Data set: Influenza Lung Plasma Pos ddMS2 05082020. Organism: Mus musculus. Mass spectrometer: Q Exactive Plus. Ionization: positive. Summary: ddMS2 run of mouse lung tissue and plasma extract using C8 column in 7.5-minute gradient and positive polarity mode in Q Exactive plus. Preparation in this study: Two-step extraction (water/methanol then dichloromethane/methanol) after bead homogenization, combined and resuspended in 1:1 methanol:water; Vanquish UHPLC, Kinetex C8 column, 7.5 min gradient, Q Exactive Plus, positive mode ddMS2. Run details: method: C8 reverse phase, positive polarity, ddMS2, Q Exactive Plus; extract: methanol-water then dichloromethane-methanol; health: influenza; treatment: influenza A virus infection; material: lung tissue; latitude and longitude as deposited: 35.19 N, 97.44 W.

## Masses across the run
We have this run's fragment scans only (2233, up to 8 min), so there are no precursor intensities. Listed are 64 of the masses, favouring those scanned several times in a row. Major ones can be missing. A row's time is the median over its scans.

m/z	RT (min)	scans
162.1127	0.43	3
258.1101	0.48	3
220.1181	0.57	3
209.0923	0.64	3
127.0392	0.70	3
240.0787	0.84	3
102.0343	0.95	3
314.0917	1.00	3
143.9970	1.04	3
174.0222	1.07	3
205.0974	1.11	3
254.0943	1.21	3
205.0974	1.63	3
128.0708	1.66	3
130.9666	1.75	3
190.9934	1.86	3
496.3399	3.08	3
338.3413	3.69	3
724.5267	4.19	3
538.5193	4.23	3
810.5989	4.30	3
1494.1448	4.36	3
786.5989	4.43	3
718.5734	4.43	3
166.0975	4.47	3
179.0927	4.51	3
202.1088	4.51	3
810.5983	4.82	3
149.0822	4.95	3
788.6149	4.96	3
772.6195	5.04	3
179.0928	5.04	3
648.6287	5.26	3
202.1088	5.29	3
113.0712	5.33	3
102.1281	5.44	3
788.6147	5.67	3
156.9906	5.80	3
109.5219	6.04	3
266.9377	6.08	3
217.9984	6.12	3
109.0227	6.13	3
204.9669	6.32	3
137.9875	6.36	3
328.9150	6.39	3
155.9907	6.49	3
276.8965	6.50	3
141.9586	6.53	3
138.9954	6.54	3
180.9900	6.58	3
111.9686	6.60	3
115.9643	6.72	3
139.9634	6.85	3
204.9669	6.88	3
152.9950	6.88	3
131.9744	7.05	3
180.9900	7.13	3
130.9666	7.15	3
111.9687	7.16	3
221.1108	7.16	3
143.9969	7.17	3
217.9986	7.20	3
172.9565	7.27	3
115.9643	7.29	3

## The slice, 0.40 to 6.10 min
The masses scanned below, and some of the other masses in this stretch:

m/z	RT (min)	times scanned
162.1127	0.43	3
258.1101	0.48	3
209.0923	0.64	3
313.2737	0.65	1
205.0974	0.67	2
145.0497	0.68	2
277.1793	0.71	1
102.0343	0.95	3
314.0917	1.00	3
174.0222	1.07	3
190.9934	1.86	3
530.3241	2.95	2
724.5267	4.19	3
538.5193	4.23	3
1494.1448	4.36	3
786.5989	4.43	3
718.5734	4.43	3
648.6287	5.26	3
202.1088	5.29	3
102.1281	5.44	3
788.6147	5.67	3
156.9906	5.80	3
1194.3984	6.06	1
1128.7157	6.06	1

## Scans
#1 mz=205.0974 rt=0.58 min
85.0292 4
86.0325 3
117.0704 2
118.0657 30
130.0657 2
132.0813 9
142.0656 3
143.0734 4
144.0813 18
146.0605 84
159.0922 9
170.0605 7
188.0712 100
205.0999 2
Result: Neutral formula C11H12N2O2 ([M+H]+); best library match Tryptophan, SMILES NC(Cc1c[nH]c2ccccc12)C(=O)O. The spectrum does not separate it from O=C(O)CNCc1c[nH]c2ccccc12.
Fragment ions:
117.0704: C9H9+ (C2H4N2O2 lost)
118.0657: C8H8N+ (C3H5NO2 lost)
130.0657: C9H8N+ (C2H5NO2 lost)
132.0813: C9H10N+ (C2H3NO2 lost)
142.0656: C10H8N+ (CH5NO2 lost)
144.0813: C10H10N+ (CH3NO2 lost)
146.0605: C9H8NO+ (C2H5NO lost)
159.0922: C10H11N2+ (CH2O2 lost)
170.0605: C11H8NO+ (H2O + NH3 lost)
188.0712: C11H10NO2+ (NH3 lost)
205.0999: C11H13N2O2+ precursor

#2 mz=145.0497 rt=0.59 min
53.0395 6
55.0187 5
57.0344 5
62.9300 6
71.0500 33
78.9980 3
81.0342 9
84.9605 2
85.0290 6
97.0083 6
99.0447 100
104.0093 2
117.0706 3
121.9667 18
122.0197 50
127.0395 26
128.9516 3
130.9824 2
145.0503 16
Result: Composition C6H9O4+; not identified further.
Fragment ions:
53.0395: C4H5+ (C2H4O4 lost)
55.0187: C3H3O+ (C3H6O3 lost)
57.0344: C3H5O+ (C3H4O3 lost)
71.0500: C4H7O+ (C2H2O3 lost)
81.0342: C5H5O+ (CH2O2 + H2O lost)
85.0290: C4H5O2+ (C2H4O2 lost)
99.0447: C5H7O2+ (CH2O2 lost)
127.0395: C6H7O3+ (H2O lost)
145.0503: C6H9O4+ precursor

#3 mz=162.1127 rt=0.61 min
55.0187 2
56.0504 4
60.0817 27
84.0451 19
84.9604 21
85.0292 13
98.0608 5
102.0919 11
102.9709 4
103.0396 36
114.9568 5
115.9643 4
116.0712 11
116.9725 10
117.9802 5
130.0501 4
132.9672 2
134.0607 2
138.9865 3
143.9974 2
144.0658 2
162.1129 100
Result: Composition C7H16NO3+; not identified further. Likely class: Organonitrogen compounds.
Fragment ions:
55.0187: C3H3O+
56.0504: C3H6N+
60.0817: C3H10N+
84.0451: C4H6NO+
85.0292: C4H5O2+
98.0608: C5H8NO+
102.0919: C5H12NO+ (C2H4O2 lost)
103.0396: C4H7O3+ (C3H9N lost)
116.0712: C5H10NO2+ (C2H6O lost)
162.1129: C7H16NO3+ precursor

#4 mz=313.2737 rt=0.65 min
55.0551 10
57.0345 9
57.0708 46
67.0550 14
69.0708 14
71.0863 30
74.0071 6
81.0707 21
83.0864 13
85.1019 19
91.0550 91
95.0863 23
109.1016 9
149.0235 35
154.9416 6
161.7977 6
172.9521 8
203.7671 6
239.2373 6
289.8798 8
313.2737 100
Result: Composition C19H37O3+; not identified further.
Fragment ions:
55.0551: C4H7+
57.0345: C3H5O+
57.0708: C4H9+
67.0550: C5H7+
69.0708: C5H9+
71.0863: C5H11+
81.0707: C6H9+
83.0864: C6H11+
85.1019: C6H13+
91.0550: C7H7+
95.0863: C7H11+
109.1016: C8H13+
239.2373: C16H31O+ (C3H6O2 lost)
313.2737: C19H37O3+ precursor

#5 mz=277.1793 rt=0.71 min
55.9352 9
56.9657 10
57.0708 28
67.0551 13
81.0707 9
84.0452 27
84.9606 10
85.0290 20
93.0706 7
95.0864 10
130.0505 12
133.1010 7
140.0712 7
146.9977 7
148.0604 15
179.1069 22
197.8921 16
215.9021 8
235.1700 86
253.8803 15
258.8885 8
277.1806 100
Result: Composition C17H25O3+; not identified further.
Fragment ions:
57.0708: C4H9+
67.0551: C5H7+
81.0707: C6H9+
85.0290: C4H5O2+
93.0706: C7H9+
95.0864: C7H11+
133.1010: C10H13+
179.1069: C11H15O2+ (C6H10O lost)
235.1700: C15H23O2+ (C2H2O lost)
277.1806: C17H25O3+ precursor
Structure candidates for C17H24O3 [M+H]+, most likely first:
(2,6-ditert-butyl-4-formylphenyl) acetate, CC(=O)Oc1c(C(C)(C)C)cc(C=O)cc1C(C)(C)C 38%
something else 62%

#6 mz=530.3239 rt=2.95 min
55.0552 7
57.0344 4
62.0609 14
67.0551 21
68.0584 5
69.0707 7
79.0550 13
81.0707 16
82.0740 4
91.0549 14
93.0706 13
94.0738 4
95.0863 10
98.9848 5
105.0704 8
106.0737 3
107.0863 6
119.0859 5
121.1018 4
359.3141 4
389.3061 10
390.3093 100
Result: Composition C27H49NO7P+; not identified further. Likely class: Glycerophospholipids. A better scan would help confirm this.
Fragment ions:
55.0552: C4H7+
57.0344: C3H5O+
62.0609: C2H8NO+
67.0551: C5H7+
69.0707: C5H9+
79.0550: C6H7+
81.0707: C6H9+
91.0549: C7H7+
93.0706: C7H9+
95.0863: C7H11+
98.9848: H4O4P+
105.0704: C8H9+
107.0863: C8H11+
119.0859: C9H11+
121.1018: C9H13+
389.3061: C25H41O3+

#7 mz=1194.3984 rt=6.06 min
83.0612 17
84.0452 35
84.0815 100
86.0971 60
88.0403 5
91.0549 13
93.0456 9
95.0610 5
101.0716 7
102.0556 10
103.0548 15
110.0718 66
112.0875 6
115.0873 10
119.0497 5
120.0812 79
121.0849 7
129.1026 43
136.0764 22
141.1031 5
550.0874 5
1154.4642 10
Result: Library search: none. No confident formula. Small ions: 136.0764 C8H10NO+, 120.0812 C8H10N+, 115.0873 C5H11N2O+, 112.0875 C5H10N3+, 110.0718 C5H8N3+, 103.0548 C8H7+, 102.0556 C4H8NO2+, 101.0716 C4H9N2O+, 93.0456 C5H5N2+, 91.0549 C7H7+, 88.0403 C3H6NO2+, 86.0971 C5H12N+, 84.0815 C5H10N+, 84.0452 C4H6NO+, 83.0612 C4H7N2+.

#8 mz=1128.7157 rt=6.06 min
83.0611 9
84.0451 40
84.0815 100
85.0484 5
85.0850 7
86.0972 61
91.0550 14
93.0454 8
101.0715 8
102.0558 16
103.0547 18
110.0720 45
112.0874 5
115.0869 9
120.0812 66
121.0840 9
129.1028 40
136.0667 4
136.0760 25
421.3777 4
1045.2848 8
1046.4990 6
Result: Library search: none. No confident formula. Small ions: 120.0812 C8H10N+, 115.0869 C5H11N2O+, 110.0720 C5H8N3+, 103.0547 C8H7+, 102.0558 C4H8NO2+, 101.0715 C4H9N2O+, 93.0454 C5H5N2+, 91.0550 C7H7+, 86.0972 C5H12N+, 84.0815 C5H10N+, 84.0451 C4H6NO+, 83.0611 C4H7N2+.

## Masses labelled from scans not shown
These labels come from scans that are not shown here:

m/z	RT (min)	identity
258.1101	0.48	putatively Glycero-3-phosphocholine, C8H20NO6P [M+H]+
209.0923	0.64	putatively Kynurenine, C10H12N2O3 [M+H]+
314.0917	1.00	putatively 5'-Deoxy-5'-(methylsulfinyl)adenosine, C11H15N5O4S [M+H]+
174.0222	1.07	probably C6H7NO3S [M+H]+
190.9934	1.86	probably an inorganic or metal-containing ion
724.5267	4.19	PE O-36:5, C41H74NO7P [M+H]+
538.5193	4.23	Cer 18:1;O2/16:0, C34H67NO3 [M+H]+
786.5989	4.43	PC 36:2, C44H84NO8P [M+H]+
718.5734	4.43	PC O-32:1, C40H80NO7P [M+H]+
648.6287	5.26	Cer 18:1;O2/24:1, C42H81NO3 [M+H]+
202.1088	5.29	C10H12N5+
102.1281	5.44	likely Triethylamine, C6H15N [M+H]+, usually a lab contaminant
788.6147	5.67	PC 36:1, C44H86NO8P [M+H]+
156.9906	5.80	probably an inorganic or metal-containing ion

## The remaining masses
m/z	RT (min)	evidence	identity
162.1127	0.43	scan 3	C7H16NO3+
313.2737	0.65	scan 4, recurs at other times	C19H37O3+ (perhaps background, or a peak's tail)
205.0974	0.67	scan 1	putatively Tryptophan or an isomer, C11H12N2O2 [M+H]+
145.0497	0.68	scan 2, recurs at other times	C6H9O4+ (perhaps background, or a peak's tail)
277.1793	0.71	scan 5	C17H25O3+
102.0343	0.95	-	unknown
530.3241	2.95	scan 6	probably C27H49NO7P+
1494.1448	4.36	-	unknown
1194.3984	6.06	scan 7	unknown
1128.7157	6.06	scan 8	unknown